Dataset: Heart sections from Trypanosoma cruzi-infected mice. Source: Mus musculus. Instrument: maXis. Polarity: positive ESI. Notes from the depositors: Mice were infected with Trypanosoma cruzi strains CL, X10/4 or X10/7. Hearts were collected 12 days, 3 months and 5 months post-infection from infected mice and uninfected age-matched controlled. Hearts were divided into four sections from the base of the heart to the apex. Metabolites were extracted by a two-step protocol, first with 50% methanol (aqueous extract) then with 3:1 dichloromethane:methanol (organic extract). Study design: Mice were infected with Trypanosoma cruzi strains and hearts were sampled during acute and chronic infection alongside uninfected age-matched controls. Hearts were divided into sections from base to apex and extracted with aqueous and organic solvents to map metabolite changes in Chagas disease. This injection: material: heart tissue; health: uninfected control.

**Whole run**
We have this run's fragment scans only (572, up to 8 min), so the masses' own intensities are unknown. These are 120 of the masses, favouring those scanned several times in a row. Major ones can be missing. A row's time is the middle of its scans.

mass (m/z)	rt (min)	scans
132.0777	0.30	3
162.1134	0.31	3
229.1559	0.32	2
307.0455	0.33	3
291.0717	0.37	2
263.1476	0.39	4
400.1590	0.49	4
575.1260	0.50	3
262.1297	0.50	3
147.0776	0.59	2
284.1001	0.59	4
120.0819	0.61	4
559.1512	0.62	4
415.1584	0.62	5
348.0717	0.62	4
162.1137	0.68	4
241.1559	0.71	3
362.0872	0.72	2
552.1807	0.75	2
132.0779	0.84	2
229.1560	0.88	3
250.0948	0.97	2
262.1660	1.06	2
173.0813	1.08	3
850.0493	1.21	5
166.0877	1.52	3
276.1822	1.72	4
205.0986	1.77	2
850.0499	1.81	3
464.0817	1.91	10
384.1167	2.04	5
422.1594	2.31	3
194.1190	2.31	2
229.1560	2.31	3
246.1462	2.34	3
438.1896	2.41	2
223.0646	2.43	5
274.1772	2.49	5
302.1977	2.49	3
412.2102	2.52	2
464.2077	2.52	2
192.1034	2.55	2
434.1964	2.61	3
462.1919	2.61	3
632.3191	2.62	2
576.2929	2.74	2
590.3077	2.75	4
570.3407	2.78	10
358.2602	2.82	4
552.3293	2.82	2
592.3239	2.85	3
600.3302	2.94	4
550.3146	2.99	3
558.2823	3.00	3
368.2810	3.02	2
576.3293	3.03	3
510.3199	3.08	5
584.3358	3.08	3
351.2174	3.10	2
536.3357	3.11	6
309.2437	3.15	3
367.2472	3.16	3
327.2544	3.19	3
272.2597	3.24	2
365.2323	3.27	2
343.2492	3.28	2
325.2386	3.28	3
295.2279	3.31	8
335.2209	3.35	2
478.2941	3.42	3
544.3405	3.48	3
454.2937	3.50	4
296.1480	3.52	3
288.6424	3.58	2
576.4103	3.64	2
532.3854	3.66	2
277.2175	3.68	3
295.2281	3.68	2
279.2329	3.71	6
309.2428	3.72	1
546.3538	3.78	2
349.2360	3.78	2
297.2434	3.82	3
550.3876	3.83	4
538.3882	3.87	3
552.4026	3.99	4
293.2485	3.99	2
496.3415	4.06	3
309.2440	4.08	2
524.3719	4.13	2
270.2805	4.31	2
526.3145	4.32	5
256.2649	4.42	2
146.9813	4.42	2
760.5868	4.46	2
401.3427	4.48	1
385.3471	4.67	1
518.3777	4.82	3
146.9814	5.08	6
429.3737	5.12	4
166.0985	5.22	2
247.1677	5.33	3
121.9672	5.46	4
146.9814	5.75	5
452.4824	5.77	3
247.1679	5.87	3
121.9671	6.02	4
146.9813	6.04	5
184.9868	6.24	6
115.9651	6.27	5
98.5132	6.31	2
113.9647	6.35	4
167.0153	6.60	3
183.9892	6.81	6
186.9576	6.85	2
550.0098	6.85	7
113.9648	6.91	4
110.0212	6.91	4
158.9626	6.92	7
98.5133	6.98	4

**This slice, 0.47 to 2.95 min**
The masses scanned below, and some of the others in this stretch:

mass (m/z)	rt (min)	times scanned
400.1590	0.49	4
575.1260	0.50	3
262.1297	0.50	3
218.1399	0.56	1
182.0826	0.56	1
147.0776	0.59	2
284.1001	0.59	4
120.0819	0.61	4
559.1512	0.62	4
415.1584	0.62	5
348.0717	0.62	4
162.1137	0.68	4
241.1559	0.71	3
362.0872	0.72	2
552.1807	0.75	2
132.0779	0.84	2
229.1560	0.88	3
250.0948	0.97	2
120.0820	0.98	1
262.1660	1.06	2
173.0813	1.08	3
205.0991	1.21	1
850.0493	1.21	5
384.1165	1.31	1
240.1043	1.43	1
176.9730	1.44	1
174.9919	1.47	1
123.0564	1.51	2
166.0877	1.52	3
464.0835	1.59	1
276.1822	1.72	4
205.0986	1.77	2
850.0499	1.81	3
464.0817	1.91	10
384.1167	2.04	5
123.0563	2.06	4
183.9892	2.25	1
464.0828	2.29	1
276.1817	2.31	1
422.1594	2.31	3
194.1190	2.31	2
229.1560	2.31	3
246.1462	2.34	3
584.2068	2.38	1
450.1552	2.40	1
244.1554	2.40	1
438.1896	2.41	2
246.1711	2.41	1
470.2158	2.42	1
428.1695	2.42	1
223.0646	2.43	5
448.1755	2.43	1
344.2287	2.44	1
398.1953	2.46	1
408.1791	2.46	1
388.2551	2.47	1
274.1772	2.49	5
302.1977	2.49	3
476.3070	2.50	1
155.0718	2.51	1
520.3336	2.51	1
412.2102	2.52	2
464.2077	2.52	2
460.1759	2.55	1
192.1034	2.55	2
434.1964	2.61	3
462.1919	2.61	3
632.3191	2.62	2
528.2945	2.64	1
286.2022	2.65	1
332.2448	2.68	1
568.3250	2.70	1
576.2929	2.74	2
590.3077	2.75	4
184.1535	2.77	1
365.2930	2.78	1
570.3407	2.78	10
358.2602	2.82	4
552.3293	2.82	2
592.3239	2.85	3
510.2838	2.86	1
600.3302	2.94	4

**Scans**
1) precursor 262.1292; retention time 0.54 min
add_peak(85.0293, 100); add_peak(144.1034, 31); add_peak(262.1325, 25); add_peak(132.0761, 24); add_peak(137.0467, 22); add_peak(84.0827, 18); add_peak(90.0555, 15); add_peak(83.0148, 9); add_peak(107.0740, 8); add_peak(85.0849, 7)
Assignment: [M+H]+ of CAR 4:1;O2, C11H19NO6 (rule-based lipid annotation).
Annotated peaks:
  m/z 83.0148 C4H3O2+
  m/z 84.0827 C5H10N+
  m/z 85.0293 C4H5O2+
  m/z 90.0555 C3H8NO2+
  m/z 137.0467 C4H9O5+
  m/z 144.1034 C7H14NO2+
  m/z 262.1325 C11H20NO6+ (precursor)

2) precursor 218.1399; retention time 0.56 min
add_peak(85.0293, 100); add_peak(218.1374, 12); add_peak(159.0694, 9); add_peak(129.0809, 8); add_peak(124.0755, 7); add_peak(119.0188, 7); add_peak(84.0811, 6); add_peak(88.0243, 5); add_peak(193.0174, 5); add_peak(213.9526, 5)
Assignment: Composition C10H20NO4+; not identified further. Confidence 0.96.
Annotated peaks:
  m/z 84.0811 C5H10N+
  m/z 85.0293 C4H5O2+
  m/z 124.0755 C7H10NO+

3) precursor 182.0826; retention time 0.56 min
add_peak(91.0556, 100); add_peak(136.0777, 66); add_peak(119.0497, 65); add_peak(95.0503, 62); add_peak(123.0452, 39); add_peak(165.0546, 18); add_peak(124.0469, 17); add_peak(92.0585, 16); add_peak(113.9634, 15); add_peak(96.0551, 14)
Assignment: C9H11NO3, [M+H]+: Tyrosine or an isomer (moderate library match). NC(Cc1ccc(O)cc1)C(=O)O.
Annotated peaks:
  m/z 91.0556 C7H7+ (C2H5NO3 lost)
  m/z 95.0503 C6H7O+ (C3H5NO2 lost)
  m/z 119.0497 C8H7O+ (CH5NO2 lost)
  m/z 123.0452 C7H7O2+ (C2H5NO lost)
  m/z 136.0777 C8H10NO+ (CH2O2 lost)
  m/z 165.0546 C9H9O3+ (NH3 lost)

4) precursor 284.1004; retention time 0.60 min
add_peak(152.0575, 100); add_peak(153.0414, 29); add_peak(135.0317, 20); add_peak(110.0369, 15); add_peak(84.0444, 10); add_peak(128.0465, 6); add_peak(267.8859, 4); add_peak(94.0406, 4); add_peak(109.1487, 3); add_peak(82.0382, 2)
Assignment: Ion C10H14N5O5+, likely [M+H]+ of C10H13N5O5; structure open. Confidence 0.96. Likely class: Purine nucleosides.
Annotated peaks:
  m/z 84.0444 C4H6NO+
  m/z 94.0406 C4H4N3+
  m/z 128.0465 C4H6N3O2+
  m/z 135.0317 C5H3N4O+
  m/z 152.0575 C5H6N5O+
  m/z 153.0414 C5H5N4O2+
Chance of each structure for C10H13N5O5 [M+H]+:
  0.42 Guanosine, Nc1nc2c(ncn2C2OC(CO)C(O)C2O)c(=O)[nH]1
  0.58 other

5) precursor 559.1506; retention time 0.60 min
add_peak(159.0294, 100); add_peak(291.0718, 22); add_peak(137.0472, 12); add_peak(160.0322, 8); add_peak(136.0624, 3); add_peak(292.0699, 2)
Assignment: Composition C20H24N8NaO10+; not identified further. Confidence 0.99. Likely class: Purine nucleosides.
Annotated peaks:
  m/z 137.0472 C5H5N4O+

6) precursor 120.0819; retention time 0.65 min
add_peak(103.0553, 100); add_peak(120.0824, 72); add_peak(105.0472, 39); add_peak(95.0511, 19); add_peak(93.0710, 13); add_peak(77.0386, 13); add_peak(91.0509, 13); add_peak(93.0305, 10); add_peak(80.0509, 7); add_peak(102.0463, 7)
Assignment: Composition C8H10N+; not identified further. Confidence 1.00.
Annotated peaks:
  m/z 77.0386 C6H5+ (C2H5N lost)
  m/z 80.0509 C5H6N+ (C3H4 lost)
  m/z 93.0710 C7H9+ (HCN lost)
  m/z 103.0553 C8H7+ (NH3 lost)
  m/z 120.0824 C8H10N+ (precursor)

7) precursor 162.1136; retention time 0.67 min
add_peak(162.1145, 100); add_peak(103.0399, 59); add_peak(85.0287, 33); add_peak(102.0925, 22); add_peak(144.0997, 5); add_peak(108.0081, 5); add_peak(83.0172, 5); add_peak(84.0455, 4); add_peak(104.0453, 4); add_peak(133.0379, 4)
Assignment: Composition C7H16NO3+; not identified further. Confidence 1.00. Likely class: Organonitrogen compounds.
Annotated peaks:
  m/z 84.0455 C4H6NO+
  m/z 85.0287 C4H5O2+
  m/z 102.0925 C5H12NO+ (C2H4O2 lost)
  m/z 103.0399 C4H7O3+ (C3H9N lost)
  m/z 162.1145 C7H16NO3+ (precursor)

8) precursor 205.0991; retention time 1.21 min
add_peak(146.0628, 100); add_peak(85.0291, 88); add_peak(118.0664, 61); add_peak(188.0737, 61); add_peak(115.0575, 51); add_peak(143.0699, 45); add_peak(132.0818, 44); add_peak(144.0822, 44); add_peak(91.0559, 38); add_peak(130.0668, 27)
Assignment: C11H12N2O2, [M+H]+: Tryptophan or an isomer (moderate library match). NC(Cc1c[nH]c2ccccc12)C(=O)O. (Organoheterocyclic compounds / Indoles and derivatives).
Annotated peaks:
  m/z 91.0559 C7H7+
  m/z 118.0664 C8H8N+ (C3H5NO2 lost)
  m/z 130.0668 C9H8N+ (C2H5NO2 lost)
  m/z 132.0818 C9H10N+ (C2H3NO2 lost)
  m/z 144.0822 C10H10N+ (CH3NO2 lost)
  m/z 146.0628 C9H8NO+ (C2H5NO lost)
  m/z 188.0737 C11H10NO2+ (NH3 lost)

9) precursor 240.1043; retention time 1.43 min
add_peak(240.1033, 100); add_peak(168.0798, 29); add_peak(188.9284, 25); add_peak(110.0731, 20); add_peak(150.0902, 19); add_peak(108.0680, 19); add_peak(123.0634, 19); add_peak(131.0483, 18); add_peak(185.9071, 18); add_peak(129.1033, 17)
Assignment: Tentative composition C15H14NO2+. This scan alone may not settle the call.

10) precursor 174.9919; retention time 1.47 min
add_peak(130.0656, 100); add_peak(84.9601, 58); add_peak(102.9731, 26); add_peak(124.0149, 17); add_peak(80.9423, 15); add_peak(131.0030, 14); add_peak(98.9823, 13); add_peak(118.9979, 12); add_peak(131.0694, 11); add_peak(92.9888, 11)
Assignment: Likely inorganic or metal-containing ion. This scan alone may not settle the call. Confidence 0.77.

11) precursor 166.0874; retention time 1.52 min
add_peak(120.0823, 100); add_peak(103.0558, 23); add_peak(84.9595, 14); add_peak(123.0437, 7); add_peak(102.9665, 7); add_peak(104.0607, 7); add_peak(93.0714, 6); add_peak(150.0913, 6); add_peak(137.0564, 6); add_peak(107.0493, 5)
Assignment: C9H11NO2, seen as [M+H]+; assigned to Phenylalanine, NC(Cc1ccccc1)C(=O)O. Confidence 0.90. Likely class: Carboxylic acids and derivatives.
Annotated peaks:
  m/z 93.0714 C7H9+ (piece *Cc1ccccc1)
  m/z 103.0558 C8H7+ (CH5NO2 lost)
  m/z 107.0493 C7H7O+ (C2H5NO lost)
  m/z 120.0823 C8H10N+ phenylalanine immonium
  m/z 123.0437 C7H7O2+ (C2H5N lost)
Chance of each structure for C9H11NO2 [M+H]+:
  0.90 Phenylalanine, NC(Cc1ccccc1)C(=O)O
  0.10 other

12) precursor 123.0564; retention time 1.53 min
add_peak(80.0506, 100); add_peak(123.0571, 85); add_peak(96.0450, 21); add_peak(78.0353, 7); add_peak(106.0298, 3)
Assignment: Tentatively Nicotinamide, NC(=O)c1cccnc1 (C6H6N2O, [M+H]+). This scan alone may not settle the call. Confidence 0.57.
Annotated peaks:
  m/z 78.0353 C5H4N+ (CH3NO lost)
  m/z 80.0506 C5H6N+ (HNCO lost)
  m/z 96.0450 C5H6NO+ (HCN lost)
  m/z 123.0571 C6H7N2O+ (precursor)
Chance of each structure for C6H6N2O [M+H]+:
  0.57 Nicotinamide, NC(=O)c1cccnc1
  0.43 other

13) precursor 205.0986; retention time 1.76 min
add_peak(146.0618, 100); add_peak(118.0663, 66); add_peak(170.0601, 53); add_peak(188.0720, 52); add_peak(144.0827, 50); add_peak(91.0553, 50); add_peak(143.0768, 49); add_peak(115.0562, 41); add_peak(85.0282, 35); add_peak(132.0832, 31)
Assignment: C11H12N2O2, [M+H]+: Tryptophan or an isomer (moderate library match). NC(Cc1c[nH]c2ccccc12)C(=O)O. (Indoles and derivatives).
Annotated peaks:
  m/z 91.0553 C7H7+
  m/z 115.0562 C9H7+ (C2H6N2O2 lost)
  m/z 118.0663 C8H8N+ (C3H5NO2 lost)
  m/z 132.0832 C9H10N+ (C2H3NO2 lost)
  m/z 144.0827 C10H10N+ (CH3NO2 lost)
  m/z 146.0618 C9H8NO+ (C2H5NO lost)
  m/z 170.0601 C11H8NO+ (H2O + NH3 lost)
  m/z 188.0720 C11H10NO2+ (NH3 lost)

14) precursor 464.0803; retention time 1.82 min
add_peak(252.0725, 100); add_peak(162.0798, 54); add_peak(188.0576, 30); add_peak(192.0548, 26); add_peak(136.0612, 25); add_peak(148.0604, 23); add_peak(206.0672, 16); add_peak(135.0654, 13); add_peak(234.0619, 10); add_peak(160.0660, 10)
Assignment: C14H18N5O11P, [M+H]+: 2-[[9-[(2S,3S,4R,5R)-3,4-dihydroxy-5-(phosphonooxymethyl)oxolan-2-yl]purin-6-yl]amino]butanedioic acid or an isomer (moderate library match). O=C(O)CC(Nc1ncnc2c1ncn2C1OC(COP(=O)(O)O)C(O)C1O)C(=O)O. Belongs to Nucleosides, nucleotides, and analogues > Purine nucleotides.
Annotated peaks:
  m/z 135.0654 C5H11O4+
  m/z 136.0612 C4H10NO4+

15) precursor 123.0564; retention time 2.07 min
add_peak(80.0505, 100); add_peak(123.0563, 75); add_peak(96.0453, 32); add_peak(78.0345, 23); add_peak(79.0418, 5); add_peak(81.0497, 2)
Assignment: C6H6N2O, seen as [M+H]+; assigned to Nicotinamide, NC(=O)c1cccnc1. Confidence 0.91. Likely class: Pyridines and derivatives.
Annotated peaks:
  m/z 78.0345 C5H4N+ (CH3NO lost)
  m/z 80.0505 C5H6N+ (HNCO lost)
  m/z 96.0453 C5H6NO+ (HCN lost)
  m/z 123.0563 C6H7N2O+ (precursor)
Chance of each structure for C6H6N2O [M+H]+:
  0.91 Nicotinamide, NC(=O)c1cccnc1
  0.09 other

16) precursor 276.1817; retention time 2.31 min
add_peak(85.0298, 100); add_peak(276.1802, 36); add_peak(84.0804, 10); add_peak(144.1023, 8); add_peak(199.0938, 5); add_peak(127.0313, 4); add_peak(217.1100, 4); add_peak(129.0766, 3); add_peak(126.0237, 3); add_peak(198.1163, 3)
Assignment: [M+H]+ of CAR 6:0;O, C13H25NO5 (rule-based lipid annotation).
Annotated peaks:
  m/z 84.0804 C5H10N+
  m/z 85.0298 C4H5O2+
  m/z 144.1023 C7H14NO2+
  m/z 276.1802 C13H26NO5+ (precursor)

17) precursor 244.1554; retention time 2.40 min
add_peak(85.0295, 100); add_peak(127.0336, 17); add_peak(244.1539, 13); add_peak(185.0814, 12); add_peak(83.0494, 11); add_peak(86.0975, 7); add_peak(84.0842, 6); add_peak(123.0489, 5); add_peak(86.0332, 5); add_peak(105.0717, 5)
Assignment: Composition C12H22NO4+; not identified further. Confidence 0.98.
Annotated peaks:
  m/z 83.0494 C5H7O+
  m/z 85.0295 C4H5O2+
  m/z 86.0975 C5H12N+
  m/z 105.0717 C8H9+
  m/z 185.0814 C9H13O4+ (C3H9N lost)
  m/z 244.1539 C12H22NO4+ (precursor)

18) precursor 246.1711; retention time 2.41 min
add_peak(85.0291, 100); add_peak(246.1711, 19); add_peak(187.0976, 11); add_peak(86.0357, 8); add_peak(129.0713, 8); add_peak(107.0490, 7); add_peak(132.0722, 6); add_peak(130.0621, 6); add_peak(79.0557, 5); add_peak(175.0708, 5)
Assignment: Composition C12H24NO4+; not identified further. Confidence 0.93.
Annotated peaks:
  m/z 79.0557 C6H7+
  m/z 85.0291 C4H5O2+
  m/z 107.0490 C7H7O+
  m/z 129.0713 C10H9+
  m/z 187.0976 C9H15O4+ (C3H9N lost)
  m/z 246.1711 C12H24NO4+ (precursor)

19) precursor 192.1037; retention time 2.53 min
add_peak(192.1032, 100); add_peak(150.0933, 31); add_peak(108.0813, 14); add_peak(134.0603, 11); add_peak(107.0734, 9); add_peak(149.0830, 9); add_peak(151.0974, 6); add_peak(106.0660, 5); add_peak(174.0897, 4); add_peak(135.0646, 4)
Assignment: Composition C11H14NO2+; not identified further. Confidence 1.00.
Annotated peaks:
  m/z 106.0660 C7H8N+ (C4H6O2 lost)
  m/z 108.0813 C7H10N+ (C4H4O2 lost)
  m/z 134.0603 C8H8NO+ (C3H6O lost)
  m/z 150.0933 C9H12NO+ (C2H2O lost)
  m/z 192.1032 C11H14NO2+ (precursor)

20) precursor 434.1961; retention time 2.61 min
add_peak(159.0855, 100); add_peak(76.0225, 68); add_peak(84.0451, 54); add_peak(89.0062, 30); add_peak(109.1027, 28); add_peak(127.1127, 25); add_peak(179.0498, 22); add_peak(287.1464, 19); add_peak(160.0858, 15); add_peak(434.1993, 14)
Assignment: Ion C18H32N3O7S+, likely [M+H]+ of C18H31N3O7S; structure open. Confidence 0.98. Likely class: Carboxylic acids and derivatives.
Annotated peaks:
  m/z 76.0225 C2H6NS+
  m/z 84.0451 C4H6NO+
  m/z 89.0062 C3H5OS+
  m/z 109.1027 C8H13+
  m/z 127.1127 C8H15O+
  m/z 159.0855 C8H15OS+
  m/z 287.1464 C13H23N2O3S+
  m/z 434.1993 C18H32N3O7S+ (precursor)
Chance of each structure for C18H31N3O7S [M+H]+:
  0.15 CCCCCC(=O)CCSCC(NC(=O)CCC(N)C(=O)O)C(=O)NCC(=O)O (in silico)
  0.11 CCCCCC(CC=O)SCC(NC(=O)CCC(N)C(=O)O)C(=O)NCC(=O)O
  0.74 other

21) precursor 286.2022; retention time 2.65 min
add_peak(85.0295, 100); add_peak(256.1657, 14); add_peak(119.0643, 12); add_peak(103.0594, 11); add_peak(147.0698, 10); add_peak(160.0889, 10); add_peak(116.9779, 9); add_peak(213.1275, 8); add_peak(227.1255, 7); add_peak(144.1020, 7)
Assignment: Composition C15H28NO4+; not identified further. Confidence 0.96.
Annotated peaks:
  m/z 85.0295 C4H5O2+
  m/z 144.1020 C7H14NO2+

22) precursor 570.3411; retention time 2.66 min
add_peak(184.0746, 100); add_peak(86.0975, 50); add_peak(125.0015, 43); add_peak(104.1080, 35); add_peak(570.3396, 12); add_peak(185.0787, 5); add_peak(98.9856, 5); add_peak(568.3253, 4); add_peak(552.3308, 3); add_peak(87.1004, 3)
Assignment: Small ions: 104.1080 C5H14NO+, 86.0975 C5H12N+. Candidate ion formulas, none certain: C31H49NNaO7+, score 0.29. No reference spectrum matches.

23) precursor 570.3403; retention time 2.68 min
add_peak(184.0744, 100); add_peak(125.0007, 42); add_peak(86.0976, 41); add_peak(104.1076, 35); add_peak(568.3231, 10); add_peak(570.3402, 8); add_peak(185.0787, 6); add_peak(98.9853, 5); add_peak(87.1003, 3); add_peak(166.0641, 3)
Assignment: Small ions: 104.1076 C5H14NO+, 86.0976 C5H12N+. Candidate ion formulas, none certain: C31H49NNaO7+, score 0.40. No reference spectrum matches.

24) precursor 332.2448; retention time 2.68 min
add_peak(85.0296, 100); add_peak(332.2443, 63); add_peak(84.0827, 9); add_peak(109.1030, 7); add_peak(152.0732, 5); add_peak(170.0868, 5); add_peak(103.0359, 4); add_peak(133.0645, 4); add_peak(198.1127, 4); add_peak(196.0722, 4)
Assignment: [M+H]+ of CAR 10:0;O, C17H33NO5 (rule-based lipid annotation).
Annotated peaks:
  m/z 84.0827 C5H10N+
  m/z 85.0296 C4H5O2+
  m/z 109.1030 C8H13+
  m/z 133.0645 C9H9O+
  m/z 152.0732 C8H10NO2+
  m/z 332.2443 C17H34NO5+ (precursor)

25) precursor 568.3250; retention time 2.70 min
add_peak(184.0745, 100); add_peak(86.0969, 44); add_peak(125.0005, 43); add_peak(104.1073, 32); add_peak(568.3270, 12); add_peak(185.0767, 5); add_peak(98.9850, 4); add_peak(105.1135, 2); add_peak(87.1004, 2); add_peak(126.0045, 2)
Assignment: A weak lead: PC 18:1;O2, C26H50NO10P, [M+H]+. Confidence 0.88.
Annotated peaks:
  m/z 86.0969 C5H12N+
  m/z 104.1073 C5H14NO+
  m/z 125.0005 C2H6O4P+
  m/z 184.0745 C5H15NO4P+
  m/z 568.3270 C26H51NO10P+ (precursor)

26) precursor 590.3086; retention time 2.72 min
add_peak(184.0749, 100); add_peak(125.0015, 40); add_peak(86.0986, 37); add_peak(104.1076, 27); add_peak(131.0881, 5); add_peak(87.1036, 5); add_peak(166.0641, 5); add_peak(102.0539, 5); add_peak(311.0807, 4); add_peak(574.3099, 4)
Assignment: Appears at about the same time as scan 25, and together they fit one molecule, C26H50NO10P, as [M+H]+ there and [M+Na]+ here. So this ion is probably C26H50NNaO10P+.
Annotated peaks:
  m/z 86.0986 C5H12N+
  m/z 104.1076 C5H14NO+
  m/z 131.0881 C10H11+

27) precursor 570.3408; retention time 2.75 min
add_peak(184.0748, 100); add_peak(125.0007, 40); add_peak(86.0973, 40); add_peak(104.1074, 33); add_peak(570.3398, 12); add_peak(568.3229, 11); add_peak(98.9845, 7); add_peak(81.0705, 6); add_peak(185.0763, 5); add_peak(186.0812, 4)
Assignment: Small ions: 104.1074 C5H14NO+, 86.0973 C5H12N+. No formula scored well. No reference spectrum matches.

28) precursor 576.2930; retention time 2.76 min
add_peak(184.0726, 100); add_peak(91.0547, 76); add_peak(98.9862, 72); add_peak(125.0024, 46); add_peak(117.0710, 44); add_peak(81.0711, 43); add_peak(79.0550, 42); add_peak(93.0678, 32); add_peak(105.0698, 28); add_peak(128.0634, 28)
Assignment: Small ions: 117.0710 C9H9+, 81.0711 C6H9+, 79.0550 C6H7+. Candidate ion formulas, none certain: C32H43NNaO7+, score 0.11. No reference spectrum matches.

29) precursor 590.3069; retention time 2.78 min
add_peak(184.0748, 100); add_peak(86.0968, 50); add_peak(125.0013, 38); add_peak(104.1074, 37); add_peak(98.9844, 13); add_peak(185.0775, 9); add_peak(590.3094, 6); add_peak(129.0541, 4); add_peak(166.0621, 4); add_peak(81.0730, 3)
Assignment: Elutes with scan 25, and the two masses fit one molecule, C26H50NO10P, as [M+H]+ there and [M+Na]+ here. Going by this scan only: Tentative composition C28H49NO10P+. Confidence 0.75.
Annotated peaks:
  m/z 86.0968 C5H12N+
  m/z 98.9844 H4O4P+
  m/z 104.1074 C5H14NO+
  m/z 125.0013 C2H6O4P+
  m/z 129.0541 C6H9O3+
  m/z 184.0748 C5H15NO4P+
  m/z 590.3094 C28H49NO10P+ (precursor)

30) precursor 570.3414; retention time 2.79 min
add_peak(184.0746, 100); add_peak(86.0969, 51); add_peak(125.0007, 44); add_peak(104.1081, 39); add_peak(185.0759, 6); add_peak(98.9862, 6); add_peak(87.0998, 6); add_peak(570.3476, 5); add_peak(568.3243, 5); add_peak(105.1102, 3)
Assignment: Candidate ion formulas, none certain: C26H53NO10P+, score 0.67; C31H49NNaO7+, score 0.16. If right, neutral C26H52NO10P, [M+H]+. Assuming C26H53NO10P+: assigned product ions: 184.0746 C5H15NO4P+, 125.0007 C2H6O4P+, 104.1081 C5H14NO+, 98.9862 H4O4P+, 86.0969 C5H12N+. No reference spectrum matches.

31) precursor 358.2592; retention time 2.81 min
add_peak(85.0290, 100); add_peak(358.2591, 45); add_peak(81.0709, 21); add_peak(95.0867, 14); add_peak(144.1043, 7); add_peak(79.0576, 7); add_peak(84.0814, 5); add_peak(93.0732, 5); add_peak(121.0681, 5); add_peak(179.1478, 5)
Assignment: acylcarnitine; CAR 12:1;O; C19H35NO5; [M+H]+.
Annotated peaks:
  m/z 81.0709 C6H9+
  m/z 84.0814 C5H10N+
  m/z 85.0290 C4H5O2+
  m/z 95.0867 C7H11+
  m/z 144.1043 C7H14NO2+
  m/z 358.2591 C19H36NO5+ (precursor)

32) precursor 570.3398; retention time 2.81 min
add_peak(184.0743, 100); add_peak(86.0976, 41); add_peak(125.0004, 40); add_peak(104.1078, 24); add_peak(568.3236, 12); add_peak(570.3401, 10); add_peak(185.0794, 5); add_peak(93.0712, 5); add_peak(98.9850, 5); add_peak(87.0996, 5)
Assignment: Small ions: 104.1078 C5H14NO+, 86.0976 C5H12N+. Candidate ion formulas, none certain: C31H49NNaO7+, score 0.30. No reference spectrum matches.

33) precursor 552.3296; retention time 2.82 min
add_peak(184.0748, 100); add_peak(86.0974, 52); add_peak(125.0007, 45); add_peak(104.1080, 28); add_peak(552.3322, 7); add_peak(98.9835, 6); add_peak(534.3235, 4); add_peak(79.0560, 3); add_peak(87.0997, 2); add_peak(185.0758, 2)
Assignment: A weak lead: PC 18:1;O, C26H50NO9P, [M+H]+. Confidence 0.75.
Annotated peaks:
  m/z 86.0974 C5H12N+
  m/z 98.9835 H4O4P+
  m/z 104.1080 C5H14NO+
  m/z 125.0007 C2H6O4P+
  m/z 184.0748 C5H15NO4P+
  m/z 534.3235 C26H49NO8P+ (H2O lost)
  m/z 552.3322 C26H51NO9P+ (precursor)

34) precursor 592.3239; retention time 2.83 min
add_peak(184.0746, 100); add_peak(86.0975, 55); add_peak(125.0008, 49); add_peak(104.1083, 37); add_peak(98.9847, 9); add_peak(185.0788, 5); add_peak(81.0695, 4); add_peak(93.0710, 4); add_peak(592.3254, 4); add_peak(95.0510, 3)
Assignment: Tentatively 2-(prostaglandin H2)-glycero-3-phosphocholine, CCCCCC(O)C=CC1C2CC(OO2)C1CC=CCCCC(=O)OC(CO)COP(=O)([O-])OCC[N+](C)(C)C or a related isomer (C28H50NO10P, [M+H]+). Confidence 0.51. Likely class: Fatty Acyls.
Annotated peaks:
  m/z 81.0695 C6H9+
  m/z 86.0975 C5H12N+
  m/z 98.9847 H4O4P+
  m/z 104.1083 C5H14NO+
  m/z 125.0008 C2H6O4P+
  m/z 184.0746 C5H15NO4P+
Chance of each structure for C28H50NO10P [M+H]+:
  0.16 2-(prostaglandin H2)-glycero-3-phosphocholine, CCCCCC(O)C=CC1C2CC(OO2)C1CC=CCCCC(=O)OC(CO)COP(=O)([O-])OCC[N+](C)(C)C
  0.12 2-(prostaglandin E2)-glycero-3-phosphocholine, CCCCCC(O)C=CC1C(O)CC(=O)C1CC=CCCCC(=O)OC(CO)COP(=O)([O-])OCC[N+](C)(C)C
  0.72 other

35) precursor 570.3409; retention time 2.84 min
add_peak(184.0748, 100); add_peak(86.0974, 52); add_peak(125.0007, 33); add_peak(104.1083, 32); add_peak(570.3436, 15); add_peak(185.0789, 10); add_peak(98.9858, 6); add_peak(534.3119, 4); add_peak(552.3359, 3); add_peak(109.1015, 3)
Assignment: Small ions: 104.1083 C5H14NO+, 86.0974 C5H12N+. Candidate ion formulas, none certain: C31H49NNaO7+, score 0.13. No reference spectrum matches.

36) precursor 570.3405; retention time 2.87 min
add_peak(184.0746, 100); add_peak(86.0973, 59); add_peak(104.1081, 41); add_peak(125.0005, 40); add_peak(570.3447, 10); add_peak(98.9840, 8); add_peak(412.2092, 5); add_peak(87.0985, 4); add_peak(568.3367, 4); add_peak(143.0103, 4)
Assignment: Small ions: 104.1081 C5H14NO+, 86.0973 C5H12N+. Candidate ion formulas, none certain: C31H49NNaO7+, score 0.28. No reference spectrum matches.

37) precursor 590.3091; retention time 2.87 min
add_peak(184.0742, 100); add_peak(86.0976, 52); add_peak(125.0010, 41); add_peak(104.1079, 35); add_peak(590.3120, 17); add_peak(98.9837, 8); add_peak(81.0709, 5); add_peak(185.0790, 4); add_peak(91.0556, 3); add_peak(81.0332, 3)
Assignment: Elutes with scan 25, and together they fit one molecule, C26H50NO10P, as [M+H]+ there and [M+Na]+ here. From this scan alone: Tentative composition C28H49NO10P+. Confidence 0.75.
Annotated peaks:
  m/z 81.0709 C6H9+
  m/z 86.0976 C5H12N+
  m/z 98.9837 H4O4P+
  m/z 104.1079 C5H14NO+
  m/z 125.0010 C2H6O4P+
  m/z 184.0742 C5H15NO4P+
  m/z 590.3120 C28H49NO10P+ (precursor)

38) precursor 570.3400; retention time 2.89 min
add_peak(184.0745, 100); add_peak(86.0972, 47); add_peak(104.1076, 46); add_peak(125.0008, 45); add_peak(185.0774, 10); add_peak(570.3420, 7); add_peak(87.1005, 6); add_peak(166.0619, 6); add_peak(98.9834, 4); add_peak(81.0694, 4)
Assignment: Small ions: 104.1076 C5H14NO+, 86.0972 C5H12N+. Candidate ion formulas, none certain: C31H49NNaO7+, score 0.10. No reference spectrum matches.

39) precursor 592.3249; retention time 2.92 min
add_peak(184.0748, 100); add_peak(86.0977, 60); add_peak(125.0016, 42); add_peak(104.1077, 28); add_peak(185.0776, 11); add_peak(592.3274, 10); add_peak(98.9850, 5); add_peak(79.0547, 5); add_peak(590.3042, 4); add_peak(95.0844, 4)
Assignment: Tentatively 2-(prostaglandin H2)-glycero-3-phosphocholine, CCCCCC(O)C=CC1C2CC(OO2)C1CC=CCCCC(=O)OC(CO)COP(=O)([O-])OCC[N+](C)(C)C or a related isomer (C28H50NO10P, [M+H]+). Confidence 0.51. Likely class: Fatty Acyls.
Annotated peaks:
  m/z 79.0547 C6H7+
  m/z 86.0977 C5H12N+
  m/z 98.9850 H4O4P+
  m/z 104.1077 C5H14NO+
  m/z 125.0016 C2H6O4P+
  m/z 184.0748 C5H15NO4P+
  m/z 592.3274 C28H51NO10P+ (precursor)
Chance of each structure for C28H50NO10P [M+H]+:
  0.16 2-(prostaglandin H2)-glycero-3-phosphocholine, CCCCCC(O)C=CC1C2CC(OO2)C1CC=CCCCC(=O)OC(CO)COP(=O)([O-])OCC[N+](C)(C)C
  0.12 2-(prostaglandin E2)-glycero-3-phosphocholine, CCCCCC(O)C=CC1C(O)CC(=O)C1CC=CCCCC(=O)OC(CO)COP(=O)([O-])OCC[N+](C)(C)C
  0.72 other

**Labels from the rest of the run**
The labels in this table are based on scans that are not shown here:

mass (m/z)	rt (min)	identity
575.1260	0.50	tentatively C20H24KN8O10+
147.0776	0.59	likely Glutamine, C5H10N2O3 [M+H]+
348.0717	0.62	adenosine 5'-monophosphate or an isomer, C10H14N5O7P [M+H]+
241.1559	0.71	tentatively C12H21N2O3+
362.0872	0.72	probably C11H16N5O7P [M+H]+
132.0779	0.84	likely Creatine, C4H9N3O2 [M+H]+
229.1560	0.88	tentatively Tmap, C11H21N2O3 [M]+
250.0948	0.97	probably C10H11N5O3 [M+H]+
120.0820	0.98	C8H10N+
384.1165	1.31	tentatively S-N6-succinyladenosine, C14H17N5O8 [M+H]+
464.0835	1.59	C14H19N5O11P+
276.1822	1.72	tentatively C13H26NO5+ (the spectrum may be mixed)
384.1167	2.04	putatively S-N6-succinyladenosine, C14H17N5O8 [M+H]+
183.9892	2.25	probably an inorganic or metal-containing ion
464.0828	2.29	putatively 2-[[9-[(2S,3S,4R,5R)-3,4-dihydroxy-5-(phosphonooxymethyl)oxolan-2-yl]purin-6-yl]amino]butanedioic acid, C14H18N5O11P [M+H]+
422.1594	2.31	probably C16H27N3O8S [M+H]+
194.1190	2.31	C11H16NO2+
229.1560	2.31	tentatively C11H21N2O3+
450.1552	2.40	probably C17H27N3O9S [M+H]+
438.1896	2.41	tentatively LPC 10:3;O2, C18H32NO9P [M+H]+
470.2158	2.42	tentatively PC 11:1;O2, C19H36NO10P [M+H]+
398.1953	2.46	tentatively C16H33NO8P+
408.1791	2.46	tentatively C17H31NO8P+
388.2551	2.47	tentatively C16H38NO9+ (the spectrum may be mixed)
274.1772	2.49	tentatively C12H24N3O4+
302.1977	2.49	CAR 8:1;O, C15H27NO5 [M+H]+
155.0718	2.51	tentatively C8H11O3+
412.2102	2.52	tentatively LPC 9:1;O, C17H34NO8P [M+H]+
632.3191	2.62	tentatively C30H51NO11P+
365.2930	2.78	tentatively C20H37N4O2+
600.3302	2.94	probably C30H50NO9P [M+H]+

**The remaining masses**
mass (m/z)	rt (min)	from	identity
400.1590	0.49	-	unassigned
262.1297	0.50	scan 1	CAR 4:1;O2, C11H19NO6 [M+H]+
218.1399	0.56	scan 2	C10H20NO4+
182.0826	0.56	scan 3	tentatively Tyrosine or an isomer, C9H11NO3 [M+H]+
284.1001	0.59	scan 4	probably C10H13N5O5 [M+H]+
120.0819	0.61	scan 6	C8H10N+
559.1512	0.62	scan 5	C20H24N8NaO10+
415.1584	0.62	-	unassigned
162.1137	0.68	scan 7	C7H16NO3+
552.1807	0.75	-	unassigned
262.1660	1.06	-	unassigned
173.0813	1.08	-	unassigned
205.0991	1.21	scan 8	tentatively Tryptophan or an isomer, C11H12N2O2 [M+H]+
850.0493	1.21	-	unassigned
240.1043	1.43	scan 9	tentatively C15H14NO2+
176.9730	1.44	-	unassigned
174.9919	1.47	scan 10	probably an inorganic or metal-containing ion
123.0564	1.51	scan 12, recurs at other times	tentatively Nicotinamide, C6H6N2O [M+H]+ (perhaps background, or a peak's tail)
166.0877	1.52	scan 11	Phenylalanine, C9H11NO2 [M+H]+
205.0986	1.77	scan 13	tentatively Tryptophan or an isomer, C11H12N2O2 [M+H]+
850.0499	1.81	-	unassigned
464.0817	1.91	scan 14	tentatively 2-[[9-[(2S,3S,4R,5R)-3,4-dihydroxy-5-(phosphonooxymethyl)oxolan-2-yl]purin-6-yl]amino]butanedioic acid or an isomer, C14H18N5O11P [M+H]+
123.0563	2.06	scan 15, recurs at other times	Nicotinamide, C6H6N2O [M+H]+ (perhaps background, or a peak's tail)
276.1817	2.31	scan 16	CAR 6:0;O, C13H25NO5 [M+H]+
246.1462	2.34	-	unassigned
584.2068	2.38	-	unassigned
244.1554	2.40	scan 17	C12H22NO4+
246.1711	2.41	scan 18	C12H24NO4+
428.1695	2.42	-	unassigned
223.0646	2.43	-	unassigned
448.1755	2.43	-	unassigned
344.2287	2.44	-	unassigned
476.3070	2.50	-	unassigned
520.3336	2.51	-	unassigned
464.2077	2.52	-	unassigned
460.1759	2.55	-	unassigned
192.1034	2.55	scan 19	C11H14NO2+
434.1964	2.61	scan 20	probably C18H31N3O7S [M+H]+
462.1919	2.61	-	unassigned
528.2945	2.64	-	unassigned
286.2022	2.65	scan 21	C15H28NO4+
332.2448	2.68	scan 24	CAR 10:0;O, C17H33NO5 [M+H]+
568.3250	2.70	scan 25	tentatively PC 18:1;O2, C26H50NO10P [M+H]+
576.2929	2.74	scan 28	unassigned
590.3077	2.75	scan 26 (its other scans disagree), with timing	probably [M+Na]+ of the molecule that gives 568.3250 (tentatively PC 18:1;O2)
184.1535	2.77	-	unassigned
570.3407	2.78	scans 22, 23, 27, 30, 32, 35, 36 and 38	unassigned
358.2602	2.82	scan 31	CAR 12:1;O, C19H35NO5 [M+H]+
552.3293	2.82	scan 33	tentatively PC 18:1;O, C26H50NO9P [M+H]+
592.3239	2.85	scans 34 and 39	tentatively 2-(prostaglandin H2)-glycero-3-phosphocholine or an isomer, C28H50NO10P [M+H]+
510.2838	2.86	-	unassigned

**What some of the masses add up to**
- At 2.70 min, 2 masses probably come from one molecule, tentatively PC 18:1;O2 (C26H50NO10P): 568.3250 [M+H]+ and 590.3077 [M+Na]+.